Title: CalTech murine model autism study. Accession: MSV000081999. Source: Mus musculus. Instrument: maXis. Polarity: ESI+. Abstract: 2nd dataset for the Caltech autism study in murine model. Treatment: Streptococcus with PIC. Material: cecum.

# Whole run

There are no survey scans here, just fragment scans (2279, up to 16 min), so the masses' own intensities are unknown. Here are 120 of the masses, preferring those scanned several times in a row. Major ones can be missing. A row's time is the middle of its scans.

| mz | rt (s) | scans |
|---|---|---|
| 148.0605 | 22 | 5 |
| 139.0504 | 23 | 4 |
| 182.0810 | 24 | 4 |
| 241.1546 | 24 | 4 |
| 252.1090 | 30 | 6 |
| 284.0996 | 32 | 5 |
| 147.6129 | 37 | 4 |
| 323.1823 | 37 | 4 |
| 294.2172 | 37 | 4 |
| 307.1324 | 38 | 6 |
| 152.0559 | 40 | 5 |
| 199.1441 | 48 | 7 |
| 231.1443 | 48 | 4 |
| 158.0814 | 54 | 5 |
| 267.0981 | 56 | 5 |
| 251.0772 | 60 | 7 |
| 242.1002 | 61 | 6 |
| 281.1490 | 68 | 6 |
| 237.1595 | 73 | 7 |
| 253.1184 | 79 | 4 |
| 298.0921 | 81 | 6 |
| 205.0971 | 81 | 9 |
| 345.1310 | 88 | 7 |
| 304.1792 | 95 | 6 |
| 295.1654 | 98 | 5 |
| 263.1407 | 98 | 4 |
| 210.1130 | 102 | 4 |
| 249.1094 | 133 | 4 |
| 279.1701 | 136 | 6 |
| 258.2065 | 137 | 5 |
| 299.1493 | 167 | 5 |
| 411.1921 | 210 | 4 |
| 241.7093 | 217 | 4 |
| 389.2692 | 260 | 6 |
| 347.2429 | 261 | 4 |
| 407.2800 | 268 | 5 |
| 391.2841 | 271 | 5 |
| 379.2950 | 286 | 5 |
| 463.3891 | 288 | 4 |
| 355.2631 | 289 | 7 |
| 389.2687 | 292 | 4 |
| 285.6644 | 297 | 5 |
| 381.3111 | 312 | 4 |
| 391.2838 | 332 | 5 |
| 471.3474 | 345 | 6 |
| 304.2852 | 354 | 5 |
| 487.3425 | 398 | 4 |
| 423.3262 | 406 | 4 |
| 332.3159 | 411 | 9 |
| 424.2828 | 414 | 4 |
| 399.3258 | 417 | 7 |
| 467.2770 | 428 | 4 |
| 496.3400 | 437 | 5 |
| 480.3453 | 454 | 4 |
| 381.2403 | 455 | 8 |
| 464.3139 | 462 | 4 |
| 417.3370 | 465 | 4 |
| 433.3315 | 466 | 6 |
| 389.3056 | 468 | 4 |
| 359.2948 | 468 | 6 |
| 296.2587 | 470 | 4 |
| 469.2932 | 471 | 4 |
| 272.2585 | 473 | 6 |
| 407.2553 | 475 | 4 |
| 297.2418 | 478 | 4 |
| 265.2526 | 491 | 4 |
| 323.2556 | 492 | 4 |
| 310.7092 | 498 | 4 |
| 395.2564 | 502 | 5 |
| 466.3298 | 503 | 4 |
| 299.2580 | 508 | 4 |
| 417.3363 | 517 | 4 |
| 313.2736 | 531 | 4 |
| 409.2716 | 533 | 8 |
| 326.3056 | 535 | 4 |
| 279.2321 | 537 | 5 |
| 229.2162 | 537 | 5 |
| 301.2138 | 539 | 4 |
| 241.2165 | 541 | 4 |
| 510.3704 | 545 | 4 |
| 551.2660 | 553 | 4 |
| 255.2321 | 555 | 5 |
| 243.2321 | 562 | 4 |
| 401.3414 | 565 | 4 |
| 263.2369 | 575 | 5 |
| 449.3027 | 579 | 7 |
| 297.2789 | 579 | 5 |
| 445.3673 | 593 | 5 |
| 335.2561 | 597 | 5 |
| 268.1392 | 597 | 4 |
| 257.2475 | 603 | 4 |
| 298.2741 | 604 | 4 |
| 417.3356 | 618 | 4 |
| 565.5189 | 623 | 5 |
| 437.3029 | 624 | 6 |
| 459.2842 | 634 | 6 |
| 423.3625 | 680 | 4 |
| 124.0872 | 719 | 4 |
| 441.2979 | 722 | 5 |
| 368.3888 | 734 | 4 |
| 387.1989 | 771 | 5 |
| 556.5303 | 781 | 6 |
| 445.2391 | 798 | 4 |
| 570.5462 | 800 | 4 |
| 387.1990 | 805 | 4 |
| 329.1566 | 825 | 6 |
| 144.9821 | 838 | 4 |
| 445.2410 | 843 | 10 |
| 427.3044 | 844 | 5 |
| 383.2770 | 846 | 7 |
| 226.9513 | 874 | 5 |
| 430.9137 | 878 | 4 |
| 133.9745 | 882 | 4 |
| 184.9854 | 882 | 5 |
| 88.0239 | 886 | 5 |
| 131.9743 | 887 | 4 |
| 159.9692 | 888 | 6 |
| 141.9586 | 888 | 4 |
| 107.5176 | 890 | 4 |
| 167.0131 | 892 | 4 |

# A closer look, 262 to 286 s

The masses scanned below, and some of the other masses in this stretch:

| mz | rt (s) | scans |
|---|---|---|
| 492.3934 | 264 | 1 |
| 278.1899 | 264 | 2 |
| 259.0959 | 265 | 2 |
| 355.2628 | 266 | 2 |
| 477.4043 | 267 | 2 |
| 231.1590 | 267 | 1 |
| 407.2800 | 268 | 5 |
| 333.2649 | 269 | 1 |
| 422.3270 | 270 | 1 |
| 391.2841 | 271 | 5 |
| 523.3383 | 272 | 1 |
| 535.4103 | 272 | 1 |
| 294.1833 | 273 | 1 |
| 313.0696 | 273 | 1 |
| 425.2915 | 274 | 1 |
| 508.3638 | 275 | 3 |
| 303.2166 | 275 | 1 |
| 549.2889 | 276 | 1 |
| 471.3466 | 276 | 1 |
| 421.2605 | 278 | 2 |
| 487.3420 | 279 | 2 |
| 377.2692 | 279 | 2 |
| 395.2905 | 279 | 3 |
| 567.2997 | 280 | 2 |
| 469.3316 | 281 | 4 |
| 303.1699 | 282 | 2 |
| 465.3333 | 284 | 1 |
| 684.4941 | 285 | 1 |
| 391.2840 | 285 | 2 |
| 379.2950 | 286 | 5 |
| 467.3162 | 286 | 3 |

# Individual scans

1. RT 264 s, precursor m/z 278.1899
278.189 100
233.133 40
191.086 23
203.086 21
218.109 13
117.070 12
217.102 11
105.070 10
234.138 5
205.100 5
Ion formula C20H24N+; adduct and structure open. Confidence 1.00.
Peaks:
  m/z 105.070 C8H9+
  m/z 117.070 C9H9+
  m/z 191.086 C15H11+ loss of C5H13N
  m/z 205.100 C16H13+ loss of C4H11N
  m/z 233.133 C18H17+ loss of C2H7N
  m/z 278.189 C20H24N+ precursor

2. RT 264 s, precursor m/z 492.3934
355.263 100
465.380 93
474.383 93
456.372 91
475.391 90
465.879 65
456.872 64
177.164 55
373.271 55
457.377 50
Losses from the precursor: H2O to 474.383, 2 H2O to 456.372. No formula scored well. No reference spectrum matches.

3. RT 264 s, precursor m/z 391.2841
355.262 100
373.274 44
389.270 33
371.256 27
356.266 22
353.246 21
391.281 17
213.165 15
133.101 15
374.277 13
Ion formula C24H39O4+; adduct and structure open. Confidence 1.00.
Peaks:
  m/z 133.101 C10H13+
  m/z 213.165 C16H21+
  m/z 355.262 C24H35O2+ loss of 2 H2O
  m/z 373.274 C24H37O3+ loss of H2O
  m/z 391.281 C24H39O4+ precursor

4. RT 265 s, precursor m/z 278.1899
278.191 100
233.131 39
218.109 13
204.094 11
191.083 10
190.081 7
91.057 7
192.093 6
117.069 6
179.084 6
Ion formula C20H24N+; adduct and structure open. Confidence 1.00.
Peaks:
  m/z 117.069 C9H9+
  m/z 179.084 C14H11+ loss of C6H13N
  m/z 233.131 C18H17+ loss of C2H7N
  m/z 278.191 C20H24N+ precursor

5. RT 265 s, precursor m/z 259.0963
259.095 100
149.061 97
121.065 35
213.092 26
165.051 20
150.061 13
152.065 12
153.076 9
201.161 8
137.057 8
Likely formula C15H14O4 ([M+H]+, ion C15H15O4+).

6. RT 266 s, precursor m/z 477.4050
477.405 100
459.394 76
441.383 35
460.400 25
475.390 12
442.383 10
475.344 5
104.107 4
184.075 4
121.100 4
Likely formula C29H52N2O3 ([M+H]+, ion C29H53N2O3+). Confidence 0.93. Class: Steroids and steroid derivatives.
Chance of each structure for C29H52N2O3 [M+H]+:
  CC(CCC(=O)NCCCCCN)C1CCC2C3CCC4CC(O)CCC4(C)C3CC(O)C12C (in silico) (0.11)
  not listed (0.89)
Peaks:
  m/z 104.107 C5H14NO+
  m/z 121.100 C9H13+
  m/z 184.075 C12H10NO+
  m/z 441.383 C29H49N2O+ loss of 2 H2O
  m/z 459.394 C29H51N2O2+ loss of H2O
  m/z 477.405 C29H53N2O3+ precursor

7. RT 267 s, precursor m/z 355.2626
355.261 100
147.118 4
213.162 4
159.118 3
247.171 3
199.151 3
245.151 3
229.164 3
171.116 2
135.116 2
Ion formula C24H35O2+; adduct and structure open.

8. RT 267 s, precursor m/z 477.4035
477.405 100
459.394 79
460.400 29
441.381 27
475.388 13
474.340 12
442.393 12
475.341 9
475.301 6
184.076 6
Likely formula C29H52N2O3 ([M+H]+, ion C29H53N2O3+). Confidence 0.81.
Chance of each structure for C29H52N2O3 [M+H]+:
  Xestospongin b, CC1CN2CCCC3CCCCCCC4CCN5CCCC(O)(CCCCCCC1OC32)C5O4 (0.19)
  not listed (0.81)
Peaks:
  m/z 184.076 C12H10NO+
  m/z 441.381 C29H49N2O+ loss of 2 H2O
  m/z 459.394 C29H51N2O2+ loss of H2O
  m/z 477.405 C29H53N2O3+ precursor

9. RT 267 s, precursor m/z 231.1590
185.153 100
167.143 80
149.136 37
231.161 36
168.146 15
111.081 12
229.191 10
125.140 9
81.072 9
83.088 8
Likely formula C12H22O4 ([M+H]+, ion C12H23O4+). Confidence 0.91.
Peaks:
  m/z 111.081 C7H11O+
  m/z 167.143 C11H19O+ loss of CH2O2 + H2O
  m/z 185.153 C11H21O2+ loss of CH2O2
  m/z 231.161 C12H23O4+ precursor

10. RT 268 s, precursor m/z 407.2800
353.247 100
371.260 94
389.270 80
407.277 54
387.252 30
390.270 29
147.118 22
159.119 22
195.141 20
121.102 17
Ion formula C24H39O5+; adduct and structure open. Confidence 0.99. Class: Steroids and steroid derivatives.
Peaks:
  m/z 121.102 C9H13+
  m/z 147.118 C11H15+
  m/z 353.247 C24H33O2+ loss of 3 H2O
  m/z 371.260 C24H35O3+ loss of 2 H2O
  m/z 389.270 C24H37O4+ loss of H2O
  m/z 407.277 C24H39O5+ precursor

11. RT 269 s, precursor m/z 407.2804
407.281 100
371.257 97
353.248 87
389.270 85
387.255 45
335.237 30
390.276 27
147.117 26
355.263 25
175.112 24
Ion formula C24H39O5+; adduct and structure open. Confidence 0.99.
Peaks:
  m/z 147.117 C11H15+
  m/z 175.112 C12H15O+
  m/z 335.237 C24H31O+
  m/z 353.248 C24H33O2+ loss of 3 H2O
  m/z 371.257 C24H35O3+ loss of 2 H2O
  m/z 389.270 C24H37O4+ loss of H2O
  m/z 407.281 C24H39O5+ precursor

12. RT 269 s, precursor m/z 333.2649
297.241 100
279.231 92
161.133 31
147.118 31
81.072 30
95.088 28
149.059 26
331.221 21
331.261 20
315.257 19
Ion formula C18H37O5+; adduct and structure open. This scan alone may not settle the call.

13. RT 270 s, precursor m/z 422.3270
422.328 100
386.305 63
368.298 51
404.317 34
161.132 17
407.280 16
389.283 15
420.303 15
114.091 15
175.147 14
Ion formula C25H44NO4+; adduct and structure open.

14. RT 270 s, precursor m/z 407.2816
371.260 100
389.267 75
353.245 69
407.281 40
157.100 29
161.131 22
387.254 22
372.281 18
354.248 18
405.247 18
Ion formula probably C24H39O5+. Confidence 0.83.
Peaks:
  m/z 157.100 C12H13+
  m/z 353.245 C24H33O2+ loss of 3 H2O
  m/z 371.260 C24H35O3+ loss of 2 H2O
  m/z 389.267 C24H37O4+ loss of H2O
  m/z 407.281 C24H39O5+ precursor

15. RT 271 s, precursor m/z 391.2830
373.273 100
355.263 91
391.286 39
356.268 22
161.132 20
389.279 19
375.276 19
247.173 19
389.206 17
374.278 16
Ion formula C24H39O4+; adduct and structure open. Confidence 0.99.
Peaks:
  m/z 161.132 C12H17+
  m/z 355.263 C24H35O2+ loss of 2 H2O
  m/z 373.273 C24H37O3+ loss of H2O
  m/z 391.286 C24H39O4+ precursor

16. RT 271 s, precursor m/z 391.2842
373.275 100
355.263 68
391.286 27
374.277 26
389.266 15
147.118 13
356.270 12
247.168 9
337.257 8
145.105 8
Ion formula C24H39O4+; adduct and structure open. Confidence 1.00. Class: Steroids and steroid derivatives.
Chance of each structure:
  3beta-Hydroxy-11-oxo-5beta-cholan-24-oic Acid, CC(CCC(=O)O)C1CCC2C3CCC4CC(O)CCC4(C)C3C(=O)CC12C as [M+H]+ (0.06)
  cholic acid, CC(CCC(=O)O)C1CCC2C3C(O)CC4CC(O)CCC4(C)C3CC(O)C12C as [M+H-H2O]+ (0.04)
  3a,7k-chenodeoxy-cholic-acid, CC(CCC(=O)O)C1CCC2C3C(=O)CC4CC(O)CCC4(C)C3CCC12C as [M+H]+ (0.04)
  not listed (0.86)
Peaks:
  m/z 147.118 C11H15+
  m/z 247.168 C16H23O2+
  m/z 355.263 C24H35O2+ loss of 2 H2O
  m/z 373.275 C24H37O3+ loss of H2O
  m/z 391.286 C24H39O4+ precursor

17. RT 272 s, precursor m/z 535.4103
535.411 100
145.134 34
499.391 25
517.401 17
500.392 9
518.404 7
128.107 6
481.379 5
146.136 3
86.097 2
Likely formula C31H54N2O5 ([M+H]+, ion C31H55N2O5+). Confidence 0.97.
Chance of each structure for C31H54N2O5 [M+H]+:
  CC(=O)NCCCCCNC(=O)CCC(C)C1CCC2C3C(O)C(O)C4CC(O)CCC4(C)C3CCC12C (in silico) (0.16)
  not listed (0.84)
Peaks:
  m/z 86.097 C5H12N+
  m/z 128.107 C7H14NO+
  m/z 145.134 C7H17N2O+
  m/z 481.379 C31H49N2O2+ loss of 3 H2O
  m/z 499.391 C31H51N2O3+ loss of 2 H2O
  m/z 517.401 C31H53N2O4+ loss of H2O
  m/z 535.411 C31H55N2O5+ precursor

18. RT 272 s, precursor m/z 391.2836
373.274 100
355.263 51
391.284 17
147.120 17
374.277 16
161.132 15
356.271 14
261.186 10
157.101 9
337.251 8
Ion formula C24H39O4+; adduct and structure open. Confidence 1.00. Class: Steroids and steroid derivatives.
Peaks:
  m/z 157.101 C12H13+
  m/z 161.132 C12H17+
  m/z 261.186 C17H25O2+
  m/z 337.251 C24H33O+ loss of 3 H2O
  m/z 355.263 C24H35O2+ loss of 2 H2O
  m/z 373.274 C24H37O3+ loss of H2O
  m/z 391.284 C24H39O4+ precursor

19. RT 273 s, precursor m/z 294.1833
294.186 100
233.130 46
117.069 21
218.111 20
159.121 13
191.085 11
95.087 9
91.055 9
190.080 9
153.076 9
Ion formula probably C20H24NO+.

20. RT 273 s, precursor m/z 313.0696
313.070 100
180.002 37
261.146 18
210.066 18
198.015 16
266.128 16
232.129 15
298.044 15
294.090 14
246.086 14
Ion formula probably C17H13O6+. This scan alone may not settle the call.

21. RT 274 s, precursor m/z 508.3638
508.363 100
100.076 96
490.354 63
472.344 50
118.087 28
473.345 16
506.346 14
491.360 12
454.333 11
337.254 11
Likely formula C29H49NO6 ([M+H]+, ion C29H50NO6+). Confidence 0.92. Class: Steroids and steroid derivatives.
Peaks:
  m/z 100.076 C5H10NO+
  m/z 118.087 C5H12NO2+
  m/z 454.333 C29H44NO3+ loss of 3 H2O
  m/z 472.344 C29H46NO4+ loss of 2 H2O
  m/z 490.354 C29H48NO5+ loss of H2O
  m/z 508.363 C29H50NO6+ precursor

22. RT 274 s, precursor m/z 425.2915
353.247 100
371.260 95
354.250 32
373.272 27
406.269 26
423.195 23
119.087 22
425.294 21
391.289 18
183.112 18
Ion formula probably C24H41O6+.

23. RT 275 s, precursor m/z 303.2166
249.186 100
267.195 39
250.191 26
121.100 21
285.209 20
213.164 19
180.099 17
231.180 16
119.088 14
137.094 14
Ion formula C16H31O5+; adduct and structure open. Confidence 0.94.
Peaks:
  m/z 121.100 C9H13+
  m/z 213.164 C16H21+
  m/z 249.186 C16H25O2+ loss of 3 H2O
  m/z 267.195 C16H27O3+ loss of 2 H2O

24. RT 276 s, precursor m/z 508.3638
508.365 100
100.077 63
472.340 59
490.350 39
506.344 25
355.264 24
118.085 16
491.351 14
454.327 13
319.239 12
Likely formula C29H49NO6 ([M+H]+, ion C29H50NO6+). Confidence 0.72.
Chance of each structure for C29H49NO6 [M+H]+:
  CC(CCC(=O)NCCCCC(=O)O)C1CCC2C3C(O)C(O)C4CC(O)CCC4(C)C3CCC12C (in silico) (0.11)
  CC(C)OC(=O)CNC(=O)CCC(C)C1CCC2C3C(O)CC4CC(O)CCC4(C)C3CC(O)C12C (0.10)
  not listed (0.79)
Peaks:
  m/z 100.077 C5H10NO+
  m/z 118.085 C5H12NO2+
  m/z 472.340 C29H46NO4+ loss of 2 H2O
  m/z 490.350 C29H48NO5+ loss of H2O
  m/z 508.365 C29H50NO6+ precursor

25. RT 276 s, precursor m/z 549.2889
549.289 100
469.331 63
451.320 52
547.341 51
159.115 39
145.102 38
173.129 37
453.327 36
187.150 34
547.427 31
Ion formula probably C30H45O7S+. This ion alone may not settle the call.

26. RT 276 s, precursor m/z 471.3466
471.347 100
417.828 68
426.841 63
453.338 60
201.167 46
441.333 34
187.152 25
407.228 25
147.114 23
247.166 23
Ion formula C30H47O4+; adduct and structure open. Much of the strong signal is not assigned to this ion.

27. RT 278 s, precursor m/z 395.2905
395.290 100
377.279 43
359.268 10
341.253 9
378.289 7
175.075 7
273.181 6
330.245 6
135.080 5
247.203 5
Ion formula C22H39N2O4+; adduct and structure open. This scan alone may not settle the call. Confidence 0.94.
Peaks:
  m/z 135.080 C9H11O+
  m/z 175.075 C11H11O2+
  m/z 247.203 C12H27N2O3+
  m/z 273.181 C13H25N2O4+
  m/z 330.245 C21H32NO2+
  m/z 359.268 C22H35N2O2+ loss of 2 H2O
  m/z 377.279 C22H37N2O3+ loss of H2O
  m/z 395.290 C22H39N2O4+ precursor

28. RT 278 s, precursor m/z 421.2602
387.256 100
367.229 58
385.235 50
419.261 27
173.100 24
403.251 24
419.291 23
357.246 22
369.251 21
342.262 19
Losses from the precursor: H2O to 403.251, 3 H2O to 367.229, CH2O2 + H2O to 357.246. No formula scored well. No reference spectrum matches.

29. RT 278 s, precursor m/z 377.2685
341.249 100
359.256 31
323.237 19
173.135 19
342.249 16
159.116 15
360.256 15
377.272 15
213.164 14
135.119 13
Likely formula C23H36O4 ([M+H]+, ion C23H37O4+). Confidence 0.73.
Peaks:
  m/z 159.116 C12H15+
  m/z 213.164 C16H21+
  m/z 323.237 C23H31O+ loss of 3 H2O
  m/z 341.249 C23H33O2+ loss of 2 H2O
  m/z 359.256 C23H35O3+ loss of H2O
  m/z 377.272 C23H37O4+ precursor

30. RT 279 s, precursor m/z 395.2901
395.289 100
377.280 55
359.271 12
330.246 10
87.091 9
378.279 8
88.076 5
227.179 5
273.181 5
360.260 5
Likely formula C22H38N2O4 ([M+H]+, ion C22H39N2O4+). This scan alone may not settle the call. Confidence 0.71.
Peaks:
  m/z 87.091 C4H11N2+
  m/z 88.076 C4H10NO+
  m/z 273.181 C13H25N2O4+
  m/z 359.271 C22H35N2O2+ loss of 2 H2O
  m/z 377.280 C22H37N2O3+ loss of H2O
  m/z 395.289 C22H39N2O4+ precursor

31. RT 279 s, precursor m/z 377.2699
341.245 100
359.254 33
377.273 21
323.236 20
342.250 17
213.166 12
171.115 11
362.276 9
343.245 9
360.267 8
Ion formula C23H37O4+; adduct and structure open. This scan alone may not settle the call.

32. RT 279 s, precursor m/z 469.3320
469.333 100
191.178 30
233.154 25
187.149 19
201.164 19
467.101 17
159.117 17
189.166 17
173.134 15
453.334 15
Ion formula probably C30H45O4+. Confidence 0.89.
Peaks:
  m/z 159.117 C12H15+
  m/z 187.149 C14H19+
  m/z 191.178 C14H23+
  m/z 201.164 C15H21+
  m/z 233.154 C15H21O2+
  m/z 469.333 C30H45O4+ precursor

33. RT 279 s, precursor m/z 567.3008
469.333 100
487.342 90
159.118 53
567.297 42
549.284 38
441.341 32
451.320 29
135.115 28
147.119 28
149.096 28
Ion formula probably C30H47O8S+. This scan alone may not settle the call. Confidence 0.85.
Peaks:
  m/z 147.119 C8H19S+
  m/z 149.096 C10H13O+
  m/z 159.118 C12H15+
  m/z 469.333 C30H45O4+ loss of H2O4S
  m/z 487.342 C30H47O5+ loss of SO3
  m/z 549.284 C30H45O7S+ loss of H2O
  m/z 567.297 C30H47O8S+ precursor

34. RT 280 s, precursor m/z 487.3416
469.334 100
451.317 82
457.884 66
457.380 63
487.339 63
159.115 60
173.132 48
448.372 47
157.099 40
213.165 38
Ion formula C30H47O5+; adduct and structure open.

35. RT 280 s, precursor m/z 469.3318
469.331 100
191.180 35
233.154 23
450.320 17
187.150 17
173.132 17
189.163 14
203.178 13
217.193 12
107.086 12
Ion formula probably C30H45O4+.

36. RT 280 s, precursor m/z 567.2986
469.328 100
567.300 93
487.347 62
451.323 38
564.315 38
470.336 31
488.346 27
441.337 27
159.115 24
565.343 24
Ion formula probably C30H47O8S+. This scan alone may not settle the call. Confidence 0.88.
Peaks:
  m/z 441.337 C29H45O3+
  m/z 451.323 C27H47O3S+
  m/z 469.328 C30H45O4+ loss of H2O4S
  m/z 567.300 C30H47O8S+ precursor

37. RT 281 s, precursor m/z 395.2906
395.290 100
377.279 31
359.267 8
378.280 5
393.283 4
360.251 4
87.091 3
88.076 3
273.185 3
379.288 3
Ion formula C22H39N2O4+; adduct and structure open. This scan alone may not settle the call. Confidence 0.91.
Peaks:
  m/z 87.091 C4H11N2+
  m/z 88.076 C4H10NO+
  m/z 359.267 C22H35N2O2+ loss of 2 H2O
  m/z 360.251 C22H34NO3+ loss of H2O + NH3
  m/z 377.279 C22H37N2O3+ loss of H2O

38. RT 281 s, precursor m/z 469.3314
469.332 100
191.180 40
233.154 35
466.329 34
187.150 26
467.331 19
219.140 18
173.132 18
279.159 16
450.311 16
Ion formula C30H45O4+; adduct and structure open.

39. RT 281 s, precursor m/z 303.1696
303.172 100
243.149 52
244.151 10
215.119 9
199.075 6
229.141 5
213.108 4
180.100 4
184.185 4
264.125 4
Likely formula C17H22N2O3 ([M+H]+, ion C17H23N2O3+). Confidence 0.78.
Peaks:
  m/z 199.075 C13H11O2+
  m/z 215.119 C13H15N2O+ loss of C4H8O2
  m/z 243.149 C15H19N2O+ loss of C2H4O2
  m/z 303.172 C17H23N2O3+ precursor

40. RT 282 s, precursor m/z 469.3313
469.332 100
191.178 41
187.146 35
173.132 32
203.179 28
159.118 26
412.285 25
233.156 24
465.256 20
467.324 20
Ion formula probably C30H45O4+.

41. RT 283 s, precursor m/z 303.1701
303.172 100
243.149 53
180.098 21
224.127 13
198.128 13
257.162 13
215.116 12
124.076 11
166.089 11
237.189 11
Likely formula C17H22N2O3 ([M+H]+, ion C17H23N2O3+).

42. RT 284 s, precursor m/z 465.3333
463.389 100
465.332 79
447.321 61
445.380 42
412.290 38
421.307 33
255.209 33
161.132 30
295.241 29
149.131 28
Ion formula probably C26H45N2O5+. This spectrum alone may not be enough to confirm it.

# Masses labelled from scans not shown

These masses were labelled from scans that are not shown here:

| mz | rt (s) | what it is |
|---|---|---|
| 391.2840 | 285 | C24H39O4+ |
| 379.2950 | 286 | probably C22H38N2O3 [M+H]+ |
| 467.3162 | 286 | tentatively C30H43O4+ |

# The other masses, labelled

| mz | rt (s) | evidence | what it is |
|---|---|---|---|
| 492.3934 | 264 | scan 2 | unassigned |
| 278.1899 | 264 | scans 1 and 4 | C20H24N+ |
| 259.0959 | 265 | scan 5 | probably C15H14O4 [M+H]+ |
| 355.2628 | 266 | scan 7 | probably C24H35O2+ |
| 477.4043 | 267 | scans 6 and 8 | probably C29H52N2O3 [M+H]+ |
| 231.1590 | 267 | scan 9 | probably C12H22O4 [M+H]+ |
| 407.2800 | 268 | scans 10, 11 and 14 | C24H39O5+ |
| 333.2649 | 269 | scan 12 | probably C18H37O5+ |
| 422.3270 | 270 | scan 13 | probably C25H44NO4+ |
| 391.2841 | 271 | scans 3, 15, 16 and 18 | C24H39O4+ |
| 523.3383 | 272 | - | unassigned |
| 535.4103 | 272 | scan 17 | probably C31H54N2O5 [M+H]+ |
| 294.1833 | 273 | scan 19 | tentatively C20H24NO+ |
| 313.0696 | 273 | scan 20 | tentatively C17H13O6+ |
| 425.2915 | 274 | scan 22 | tentatively C24H41O6+ |
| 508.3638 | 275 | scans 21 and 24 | probably C29H49NO6 [M+H]+ |
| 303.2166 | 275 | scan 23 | C16H31O5+ |
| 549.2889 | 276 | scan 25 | tentatively C30H45O7S+ |
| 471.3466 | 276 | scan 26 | probably C30H47O4+ (the spectrum may be mixed) |
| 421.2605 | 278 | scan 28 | unassigned |
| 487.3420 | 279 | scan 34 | probably C30H47O5+ |
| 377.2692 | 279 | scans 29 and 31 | probably C23H36O4 [M+H]+ |
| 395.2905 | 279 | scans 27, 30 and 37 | probably C22H38N2O4 [M+H]+ |
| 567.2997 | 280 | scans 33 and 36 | tentatively C30H47O8S+ |
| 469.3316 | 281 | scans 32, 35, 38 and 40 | tentatively C30H45O4+ |
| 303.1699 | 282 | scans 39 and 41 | probably C17H22N2O3 [M+H]+ |
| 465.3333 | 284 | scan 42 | tentatively C26H45N2O5+ |
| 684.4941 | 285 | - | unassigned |